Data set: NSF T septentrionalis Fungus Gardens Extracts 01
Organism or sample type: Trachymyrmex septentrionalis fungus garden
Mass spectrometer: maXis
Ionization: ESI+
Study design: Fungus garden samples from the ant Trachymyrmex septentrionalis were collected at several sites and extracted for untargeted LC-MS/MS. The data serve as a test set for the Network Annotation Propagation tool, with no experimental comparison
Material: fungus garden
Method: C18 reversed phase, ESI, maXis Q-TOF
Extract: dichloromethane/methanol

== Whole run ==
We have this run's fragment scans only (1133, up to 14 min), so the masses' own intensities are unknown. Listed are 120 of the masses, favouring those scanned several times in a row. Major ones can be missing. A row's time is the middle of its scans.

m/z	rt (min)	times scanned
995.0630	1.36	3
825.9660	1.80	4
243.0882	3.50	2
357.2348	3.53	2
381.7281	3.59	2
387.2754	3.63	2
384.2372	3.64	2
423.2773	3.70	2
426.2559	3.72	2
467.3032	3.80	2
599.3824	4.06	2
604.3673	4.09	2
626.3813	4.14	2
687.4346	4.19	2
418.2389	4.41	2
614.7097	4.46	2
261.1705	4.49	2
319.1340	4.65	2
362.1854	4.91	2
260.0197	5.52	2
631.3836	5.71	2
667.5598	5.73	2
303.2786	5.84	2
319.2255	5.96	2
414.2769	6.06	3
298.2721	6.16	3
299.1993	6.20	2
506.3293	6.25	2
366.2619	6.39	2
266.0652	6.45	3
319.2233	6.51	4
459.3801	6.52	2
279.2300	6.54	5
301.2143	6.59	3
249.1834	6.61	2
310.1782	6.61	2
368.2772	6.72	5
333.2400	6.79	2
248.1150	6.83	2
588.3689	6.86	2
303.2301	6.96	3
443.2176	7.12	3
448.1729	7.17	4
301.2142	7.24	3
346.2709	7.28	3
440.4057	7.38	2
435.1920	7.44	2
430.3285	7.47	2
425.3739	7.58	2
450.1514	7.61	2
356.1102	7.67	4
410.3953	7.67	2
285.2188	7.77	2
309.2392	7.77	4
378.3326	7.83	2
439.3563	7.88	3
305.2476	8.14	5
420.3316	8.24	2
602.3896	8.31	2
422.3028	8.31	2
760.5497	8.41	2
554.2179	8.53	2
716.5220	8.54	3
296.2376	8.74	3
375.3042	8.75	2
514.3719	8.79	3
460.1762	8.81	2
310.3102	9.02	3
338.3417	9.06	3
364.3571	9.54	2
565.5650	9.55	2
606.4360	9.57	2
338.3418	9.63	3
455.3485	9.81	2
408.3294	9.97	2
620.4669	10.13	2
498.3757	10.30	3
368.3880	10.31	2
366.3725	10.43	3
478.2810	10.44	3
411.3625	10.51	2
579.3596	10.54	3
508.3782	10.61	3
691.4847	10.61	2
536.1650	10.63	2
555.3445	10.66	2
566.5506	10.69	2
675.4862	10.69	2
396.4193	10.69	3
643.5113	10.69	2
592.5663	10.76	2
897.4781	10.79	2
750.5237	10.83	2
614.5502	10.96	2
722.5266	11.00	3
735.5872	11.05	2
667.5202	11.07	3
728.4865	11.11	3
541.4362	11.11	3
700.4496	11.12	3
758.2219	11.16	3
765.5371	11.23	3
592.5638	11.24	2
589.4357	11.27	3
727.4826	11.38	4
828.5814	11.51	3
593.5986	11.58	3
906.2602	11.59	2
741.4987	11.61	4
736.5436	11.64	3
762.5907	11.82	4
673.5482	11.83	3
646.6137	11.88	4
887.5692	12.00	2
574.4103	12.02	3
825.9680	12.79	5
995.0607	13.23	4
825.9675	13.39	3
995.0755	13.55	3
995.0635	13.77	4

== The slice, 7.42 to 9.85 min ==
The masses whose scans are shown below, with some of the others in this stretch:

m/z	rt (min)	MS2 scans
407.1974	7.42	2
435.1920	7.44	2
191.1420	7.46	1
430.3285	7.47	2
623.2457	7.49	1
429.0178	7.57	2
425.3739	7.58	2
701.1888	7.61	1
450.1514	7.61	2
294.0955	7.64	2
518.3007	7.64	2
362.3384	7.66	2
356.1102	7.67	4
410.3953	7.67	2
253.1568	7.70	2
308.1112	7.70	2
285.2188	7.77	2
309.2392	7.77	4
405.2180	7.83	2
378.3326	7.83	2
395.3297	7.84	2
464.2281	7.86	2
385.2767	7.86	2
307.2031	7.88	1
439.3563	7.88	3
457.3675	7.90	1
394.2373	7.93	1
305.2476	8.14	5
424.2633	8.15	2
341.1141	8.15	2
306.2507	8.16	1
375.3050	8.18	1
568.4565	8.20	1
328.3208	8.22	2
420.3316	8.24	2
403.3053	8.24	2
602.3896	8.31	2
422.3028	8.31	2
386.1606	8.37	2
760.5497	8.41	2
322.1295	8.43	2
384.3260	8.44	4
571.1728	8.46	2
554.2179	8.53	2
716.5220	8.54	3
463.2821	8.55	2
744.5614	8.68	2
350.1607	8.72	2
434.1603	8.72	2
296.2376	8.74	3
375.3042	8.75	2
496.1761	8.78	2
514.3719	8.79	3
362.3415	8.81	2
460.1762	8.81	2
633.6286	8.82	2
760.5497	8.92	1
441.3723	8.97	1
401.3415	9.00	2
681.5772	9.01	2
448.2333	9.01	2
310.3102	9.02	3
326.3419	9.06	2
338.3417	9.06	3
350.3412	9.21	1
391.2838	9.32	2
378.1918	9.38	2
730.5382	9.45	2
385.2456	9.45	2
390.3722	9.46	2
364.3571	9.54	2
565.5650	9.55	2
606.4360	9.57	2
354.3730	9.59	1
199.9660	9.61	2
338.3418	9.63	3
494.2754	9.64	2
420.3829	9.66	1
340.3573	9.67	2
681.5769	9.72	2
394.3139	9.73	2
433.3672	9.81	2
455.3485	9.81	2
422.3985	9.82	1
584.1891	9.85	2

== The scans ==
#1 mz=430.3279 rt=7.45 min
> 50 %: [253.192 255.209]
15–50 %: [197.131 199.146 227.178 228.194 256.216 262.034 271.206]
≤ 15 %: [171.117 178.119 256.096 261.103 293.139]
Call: Formula: undetermined. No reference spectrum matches.

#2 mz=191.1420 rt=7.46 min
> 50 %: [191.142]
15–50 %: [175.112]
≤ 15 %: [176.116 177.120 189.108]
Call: Ion C13H19O+, likely [M+H]+ of C13H18O; structure open. Confidence 0.91.
Peaks: m/z 191.142 C13H19O+ precursor; m/z 175.112 C12H15O+ (CH4 lost)
Structure candidates for C13H18O [M+H]+, most likely first: 0.31 1-(4-pentylphenyl)ethanone, CCCCCc1ccc(C(C)=O)cc1; 0.69 none of these

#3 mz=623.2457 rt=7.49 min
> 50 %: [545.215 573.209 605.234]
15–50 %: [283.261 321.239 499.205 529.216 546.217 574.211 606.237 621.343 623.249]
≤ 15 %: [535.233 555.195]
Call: Ion formula probably C35H35N4O7+. This scan alone may not settle the call.

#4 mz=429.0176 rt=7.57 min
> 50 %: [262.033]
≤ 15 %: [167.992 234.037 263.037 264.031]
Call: Ranked ion formulas (unconfirmed): C14H13N4O8S2+, score 0.19. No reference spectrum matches.

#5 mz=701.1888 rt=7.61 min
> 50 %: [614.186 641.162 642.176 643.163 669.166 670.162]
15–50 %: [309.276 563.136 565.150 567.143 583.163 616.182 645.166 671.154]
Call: Formula: undetermined. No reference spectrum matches.

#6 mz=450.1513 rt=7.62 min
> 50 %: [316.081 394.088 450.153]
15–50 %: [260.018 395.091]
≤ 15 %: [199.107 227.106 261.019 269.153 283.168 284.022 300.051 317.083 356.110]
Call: Neutral losses: C4H8 to 394.088. Ranked ion formulas (unconfirmed): C21H28N3O4S2+, score 0.41. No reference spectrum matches.

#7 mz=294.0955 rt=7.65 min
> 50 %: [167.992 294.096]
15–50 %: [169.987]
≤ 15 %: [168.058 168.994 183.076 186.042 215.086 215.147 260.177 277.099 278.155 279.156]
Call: Ranked ion formulas (unconfirmed): C14H16NO6+, score 0.20. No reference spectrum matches.

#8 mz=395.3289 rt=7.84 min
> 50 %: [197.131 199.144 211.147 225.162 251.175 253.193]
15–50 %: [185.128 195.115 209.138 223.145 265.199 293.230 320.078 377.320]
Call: Ion formula probably C28H43O+. This scan alone may not settle the call. Much of the strong signal is not assigned to this ion.

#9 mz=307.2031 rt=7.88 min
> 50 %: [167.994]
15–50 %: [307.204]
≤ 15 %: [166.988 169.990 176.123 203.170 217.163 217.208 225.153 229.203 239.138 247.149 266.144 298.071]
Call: Ion formula probably C20H28NaO+. Another ion of the same compound would help confirm this. Much of the strong signal is not assigned to this ion.

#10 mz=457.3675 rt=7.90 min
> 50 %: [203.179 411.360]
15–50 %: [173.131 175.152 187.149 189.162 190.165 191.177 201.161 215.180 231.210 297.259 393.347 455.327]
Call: Ion C30H49O3+, likely [M+H]+ of C30H48O3; structure open. Much of the strong signal is not assigned to this ion.

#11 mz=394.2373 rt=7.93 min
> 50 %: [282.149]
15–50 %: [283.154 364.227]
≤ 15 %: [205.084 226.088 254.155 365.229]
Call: Ion C25H32NO3+, likely [M+H]+ of C25H31NO3; structure open. Confidence 0.78.
Peaks: m/z 364.227 C24H30NO2+ (CH2O lost); m/z 282.149 C18H20NO2+; m/z 254.155 C17H20NO+

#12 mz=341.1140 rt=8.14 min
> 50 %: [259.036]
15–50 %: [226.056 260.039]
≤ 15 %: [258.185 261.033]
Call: Ion C19H21N2S2+, likely [M+H]+ of C19H20N2S2; structure open. Confidence 0.98. Class: Benzothiazoles.
Peaks: m/z 259.036 C13H11N2S2+ (C6H10 lost); m/z 226.056 C13H10N2S+•

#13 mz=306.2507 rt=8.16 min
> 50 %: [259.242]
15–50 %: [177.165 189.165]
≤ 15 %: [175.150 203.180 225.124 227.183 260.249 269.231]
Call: Ion formula probably C20H33O2+. What was isolated is the M+1 isotope of that ion. Confidence 0.85.

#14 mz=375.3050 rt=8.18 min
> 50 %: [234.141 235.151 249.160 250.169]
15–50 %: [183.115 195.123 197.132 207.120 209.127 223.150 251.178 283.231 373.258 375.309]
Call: Ion formula probably C28H39+. Another ion of the same compound would help confirm this. Much of the strong signal is not assigned to this ion.

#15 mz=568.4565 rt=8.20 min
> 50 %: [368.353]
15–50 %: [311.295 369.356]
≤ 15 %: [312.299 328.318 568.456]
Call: Ion C33H62NO6+, likely [M+H]+ of C33H61NO6; structure open. Confidence 0.84.
Peaks: m/z 568.456 C33H62NO6+ precursor; m/z 368.353 C23H46NO2+; m/z 311.295 C20H39O2+
Structure candidates for C33H61NO6 [M+H]+, most likely first: 0.21 CCCCCCCCCCCCCCCCCC(=O)OCCN1C(C)(C)CC(OC(=O)CCC(=O)O)CC1(C)C (in silico); 0.79 none of these

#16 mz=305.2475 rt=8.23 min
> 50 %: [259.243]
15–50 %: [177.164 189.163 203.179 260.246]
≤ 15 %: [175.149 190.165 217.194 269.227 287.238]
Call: Composition C20H33O2+; not identified further. Confidence 1.00.
Peaks: m/z 287.238 C20H31O+ (H2O lost); m/z 269.227 C20H29+ (2 H2O lost); m/z 259.243 C19H31+ (CH2O2 lost); m/z 217.194 C16H25+ (C4H8O2 lost); m/z 203.179 C15H23+; m/z 189.163 C14H21+; m/z 177.164 C13H21+; m/z 175.149 C13H19+

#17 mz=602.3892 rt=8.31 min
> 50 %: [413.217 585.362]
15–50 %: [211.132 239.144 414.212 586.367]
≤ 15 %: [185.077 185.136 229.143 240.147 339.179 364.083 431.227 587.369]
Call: Ion formula probably C31H56NO10+. Confidence 0.54.
Peaks: m/z 585.362 C31H53O10+ (NH3 lost); m/z 431.227 C21H35O9+; m/z 414.212 C20H32NO8+; m/z 413.217 C21H33O8+; m/z 339.179 C18H27O6+; m/z 239.144 C17H19O+; m/z 229.143 C12H21O4+; m/z 211.132 C12H19O3+

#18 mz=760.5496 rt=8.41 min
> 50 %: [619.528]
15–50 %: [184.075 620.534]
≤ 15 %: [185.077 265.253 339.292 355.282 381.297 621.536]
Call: Composition C41H79NO9P+; not identified further. Confidence 0.98. Class: Glycerophospholipids.
Peaks: m/z 619.528 C39H71O5+; m/z 355.282 C21H39O4+; m/z 265.253 C18H33O+; m/z 184.075 C12H10NO+

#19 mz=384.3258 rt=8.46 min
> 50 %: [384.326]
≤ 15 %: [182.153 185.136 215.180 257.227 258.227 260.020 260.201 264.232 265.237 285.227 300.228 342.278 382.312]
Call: Ion C26H42NO+, likely [M+H]+ of C26H41NO; structure open. Confidence 0.94. Class: Prenol lipids.
Peaks: m/z 384.326 C26H42NO+ precursor; m/z 342.278 C23H36NO+ (C3H6 lost); m/z 264.232 C17H30NO+; m/z 260.201 C17H26NO+; m/z 257.227 C19H29+; m/z 215.180 C16H23+; m/z 182.153 C11H20NO+
Structure candidates for C26H41NO [M+H]+, most likely first: 0.08 C=CC1(C)CC=C2C(CCC3C(C)(C(=O)NC4CCCCC4)CCCC23C)C1; 0.05 C=CC1(C)CCC=C2C1CCC1C(C)(C(=O)NC3CCCCC3)CCCC21C; 0.87 none of these

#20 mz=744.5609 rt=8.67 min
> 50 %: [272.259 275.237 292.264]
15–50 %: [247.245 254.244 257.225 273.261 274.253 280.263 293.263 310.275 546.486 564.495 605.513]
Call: Composition C41H78NO10+; not identified further. Confidence 0.92. Class: Sphingolipids.
Peaks: m/z 605.513 C38H69O5+; m/z 546.486 C35H64NO3+; m/z 310.275 C19H36NO2+; m/z 292.264 C19H34NO+; m/z 280.263 C18H34NO+; m/z 275.237 C19H31O+; m/z 274.253 C19H32N+; m/z 272.259 C16H34NO2+

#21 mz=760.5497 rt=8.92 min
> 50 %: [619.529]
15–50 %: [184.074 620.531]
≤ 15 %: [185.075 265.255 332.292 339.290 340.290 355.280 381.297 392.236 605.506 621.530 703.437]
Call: Composition C41H79NO9P+; not identified further. Confidence 0.98. Class: Glycerophospholipids.
Peaks: m/z 619.529 C39H71O5+; m/z 605.506 C38H70O3P+; m/z 339.290 C21H39O3+; m/z 184.074 C5H15NO4P+

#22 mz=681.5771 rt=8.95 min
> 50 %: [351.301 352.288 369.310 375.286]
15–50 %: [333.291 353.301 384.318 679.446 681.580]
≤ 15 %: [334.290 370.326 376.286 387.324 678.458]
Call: Composition C40H77N2O6+; not identified further. Confidence 0.93. Class: Carboxylic acids and derivatives.
Peaks: m/z 681.580 C40H77N2O6+ precursor; m/z 375.286 C19H39N2O5+; m/z 369.310 C21H41N2O3+; m/z 352.288 C24H36N2+•; m/z 351.301 C21H39N2O2+; m/z 333.291 C21H37N2O+
Structure candidates for C40H76N2O6 [M+H]+, most likely first: 0.20 CCCCCCCCCCCCCC(CC(=O)NC(CCCN)C(=O)O)OC(=O)C(O)CCCCCCCCC1CC1CCCCCC; 0.05 CCCCCCCCCCCCCC(CC(=O)NC(CCCN)C(=O)O)OC(=O)CC(O)CCCCCCCC1CC1CCCCCC; 0.75 none of these

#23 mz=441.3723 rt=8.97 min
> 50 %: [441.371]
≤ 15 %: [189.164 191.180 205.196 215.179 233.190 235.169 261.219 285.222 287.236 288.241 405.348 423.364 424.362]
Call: Composition C30H49O2+; not identified further. Confidence 1.00. Class: Prenol lipids.
Peaks: m/z 441.371 C30H49O2+ precursor; m/z 423.364 C30H47O+ (H2O lost); m/z 287.236 C20H31O+; m/z 285.222 C20H29O+; m/z 235.169 C15H23O2+; m/z 233.190 C16H25O+; m/z 215.179 C16H23+; m/z 205.196 C15H25+; m/z 191.180 C14H23+; m/z 189.164 C14H21+

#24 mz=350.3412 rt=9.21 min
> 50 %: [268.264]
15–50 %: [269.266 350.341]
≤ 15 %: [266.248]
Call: Ranked ion formulas (unconfirmed): C23H44NO+, score 0.41. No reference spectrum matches.

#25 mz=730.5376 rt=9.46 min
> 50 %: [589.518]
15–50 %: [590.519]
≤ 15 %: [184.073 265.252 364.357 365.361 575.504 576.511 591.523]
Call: Composition C40H77NO8P+; not identified further. Confidence 0.99. Class: Glycerophospholipids.
Peaks: m/z 589.518 C38H69O4+; m/z 576.511 C33H71NO4P+; m/z 575.504 C37H67O4+; m/z 364.357 C24H46NO+; m/z 265.252 C18H33O+; m/z 184.073 C5H15NO4P+

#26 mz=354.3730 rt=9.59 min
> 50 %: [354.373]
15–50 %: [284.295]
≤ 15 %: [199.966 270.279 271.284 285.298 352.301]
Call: Ion C23H48NO+, likely [M+H]+ of C23H47NO; structure open. Confidence 0.96.
Peaks: m/z 354.373 C23H48NO+ precursor; m/z 284.295 C18H38NO+ (C5H10 lost); m/z 270.279 C17H36NO+ (C6H12 lost)

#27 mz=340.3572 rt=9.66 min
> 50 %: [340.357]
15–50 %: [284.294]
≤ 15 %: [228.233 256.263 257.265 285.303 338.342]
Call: Ion C22H46NO+, likely [M+H]+ of C22H45NO; structure open. Confidence 0.98.
Peaks: m/z 340.357 C22H46NO+ precursor; m/z 284.294 C18H38NO+ (C4H8 lost); m/z 256.263 C16H34NO+ (C6H12 lost); m/z 228.233 C14H30NO+

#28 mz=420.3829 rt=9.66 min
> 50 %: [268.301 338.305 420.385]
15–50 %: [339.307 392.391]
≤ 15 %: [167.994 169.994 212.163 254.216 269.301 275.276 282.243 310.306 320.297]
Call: Ion formula probably C27H50NO2+.

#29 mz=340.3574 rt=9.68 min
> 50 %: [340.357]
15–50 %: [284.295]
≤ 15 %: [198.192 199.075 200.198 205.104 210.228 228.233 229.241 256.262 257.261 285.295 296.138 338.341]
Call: Composition C22H46NO+; not identified further. This scan alone may not settle the call. Confidence 0.90.
Peaks: m/z 340.357 C22H46NO+ precursor; m/z 284.295 C18H38NO+ (C4H8 lost); m/z 256.262 C16H34NO+ (C6H12 lost); m/z 228.233 C14H30NO+

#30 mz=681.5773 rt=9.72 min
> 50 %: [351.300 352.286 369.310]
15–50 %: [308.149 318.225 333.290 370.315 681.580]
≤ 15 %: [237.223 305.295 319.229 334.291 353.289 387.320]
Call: Ion formula probably C40H77N2O6+. Confidence 0.82.
Peaks: m/z 681.580 C40H77N2O6+ precursor; m/z 387.320 C21H43N2O4+; m/z 369.310 C21H41N2O3+; m/z 352.286 C24H36N2+•; m/z 351.300 C21H39N2O2+; m/z 333.290 C21H37N2O+; m/z 308.149 C16H22NO5+; m/z 305.295 C20H37N2+

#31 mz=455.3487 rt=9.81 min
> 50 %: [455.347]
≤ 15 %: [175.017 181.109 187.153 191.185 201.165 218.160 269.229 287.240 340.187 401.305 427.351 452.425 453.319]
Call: Ion formula probably C28H48NaO3+. Another ion of the same compound would help confirm this.

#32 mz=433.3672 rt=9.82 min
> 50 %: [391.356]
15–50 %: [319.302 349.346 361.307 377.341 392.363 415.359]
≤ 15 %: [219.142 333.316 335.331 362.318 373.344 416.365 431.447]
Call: Ion formula probably C28H49O3+. Confidence 0.84.
Peaks: m/z 391.356 C26H47O2+ (C2H2O lost); m/z 377.341 C25H45O2+ (C3H4O lost); m/z 349.346 C24H45O+ (C4H4O2 lost); m/z 335.331 C23H43O+ (C5H6O2 lost); m/z 333.316 C23H41O+

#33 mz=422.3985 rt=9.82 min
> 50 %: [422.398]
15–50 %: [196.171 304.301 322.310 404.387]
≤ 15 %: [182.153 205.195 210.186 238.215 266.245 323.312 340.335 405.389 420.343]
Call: Ion formula probably C27H52NO2+.

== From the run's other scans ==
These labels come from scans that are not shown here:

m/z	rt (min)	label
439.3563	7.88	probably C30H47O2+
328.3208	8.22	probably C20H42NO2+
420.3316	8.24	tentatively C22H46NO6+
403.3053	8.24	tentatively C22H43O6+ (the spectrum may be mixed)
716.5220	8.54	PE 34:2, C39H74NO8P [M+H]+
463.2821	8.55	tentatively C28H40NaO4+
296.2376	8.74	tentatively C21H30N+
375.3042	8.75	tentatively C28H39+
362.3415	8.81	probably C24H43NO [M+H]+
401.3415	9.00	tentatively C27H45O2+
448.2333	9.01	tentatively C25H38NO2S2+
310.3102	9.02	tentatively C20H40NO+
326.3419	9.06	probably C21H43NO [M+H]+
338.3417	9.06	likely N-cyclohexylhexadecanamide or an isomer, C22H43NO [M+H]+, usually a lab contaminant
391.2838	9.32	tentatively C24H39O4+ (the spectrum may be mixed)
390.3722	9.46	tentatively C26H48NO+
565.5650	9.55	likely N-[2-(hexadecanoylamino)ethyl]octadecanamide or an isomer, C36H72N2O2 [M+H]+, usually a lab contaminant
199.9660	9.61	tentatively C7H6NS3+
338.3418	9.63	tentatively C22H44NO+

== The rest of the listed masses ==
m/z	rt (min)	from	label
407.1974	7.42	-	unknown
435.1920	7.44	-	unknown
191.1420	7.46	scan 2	probably C13H18O [M+H]+
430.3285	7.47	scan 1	unknown
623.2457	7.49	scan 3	tentatively C35H35N4O7+
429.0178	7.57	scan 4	unknown
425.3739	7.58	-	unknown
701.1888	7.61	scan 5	unknown
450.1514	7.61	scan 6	unknown
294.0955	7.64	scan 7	unknown
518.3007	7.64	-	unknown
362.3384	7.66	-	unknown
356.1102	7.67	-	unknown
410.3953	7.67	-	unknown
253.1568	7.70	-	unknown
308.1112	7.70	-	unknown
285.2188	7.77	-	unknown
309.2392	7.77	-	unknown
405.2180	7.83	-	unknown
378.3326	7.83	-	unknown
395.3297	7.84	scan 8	tentatively C28H43O+ (the spectrum may be mixed)
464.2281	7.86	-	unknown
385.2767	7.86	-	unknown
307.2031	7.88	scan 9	tentatively C20H28NaO+ (the spectrum may be mixed)
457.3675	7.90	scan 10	probably C30H48O3 [M+H]+ (the spectrum may be mixed)
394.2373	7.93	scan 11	probably C25H31NO3 [M+H]+
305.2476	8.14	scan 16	C20H33O2+
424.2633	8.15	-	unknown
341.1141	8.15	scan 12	probably C19H20N2S2 [M+H]+
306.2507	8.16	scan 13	perhaps an isotope peak of C20H33O2+
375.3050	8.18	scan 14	tentatively C28H39+ (the spectrum may be mixed)
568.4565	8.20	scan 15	probably C33H61NO6 [M+H]+
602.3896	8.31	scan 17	tentatively C31H56NO10+
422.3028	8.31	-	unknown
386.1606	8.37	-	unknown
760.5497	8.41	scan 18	C41H79NO9P+
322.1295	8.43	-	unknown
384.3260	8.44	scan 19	probably C26H41NO [M+H]+
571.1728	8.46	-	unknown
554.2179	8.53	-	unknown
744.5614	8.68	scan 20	C41H78NO10+
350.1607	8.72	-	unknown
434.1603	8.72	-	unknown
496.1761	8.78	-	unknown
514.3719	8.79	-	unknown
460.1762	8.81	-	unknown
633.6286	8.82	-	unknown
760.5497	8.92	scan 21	C41H79NO9P+
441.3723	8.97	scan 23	C30H49O2+
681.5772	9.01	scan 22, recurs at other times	C40H77N2O6+ (perhaps background, or a peak's tail)
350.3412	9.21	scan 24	unknown
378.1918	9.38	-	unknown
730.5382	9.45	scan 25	C40H77NO8P+
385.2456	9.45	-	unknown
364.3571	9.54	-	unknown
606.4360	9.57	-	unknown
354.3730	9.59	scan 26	probably C23H47NO [M+H]+
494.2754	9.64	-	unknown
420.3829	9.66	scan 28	tentatively C27H50NO2+
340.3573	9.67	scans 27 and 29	probably C22H45NO [M+H]+
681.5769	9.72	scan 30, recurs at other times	tentatively C40H77N2O6+ (perhaps background, or a peak's tail)
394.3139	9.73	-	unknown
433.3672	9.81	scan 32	tentatively C28H49O3+
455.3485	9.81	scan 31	tentatively C28H48NaO3+
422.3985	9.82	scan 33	tentatively C27H52NO2+
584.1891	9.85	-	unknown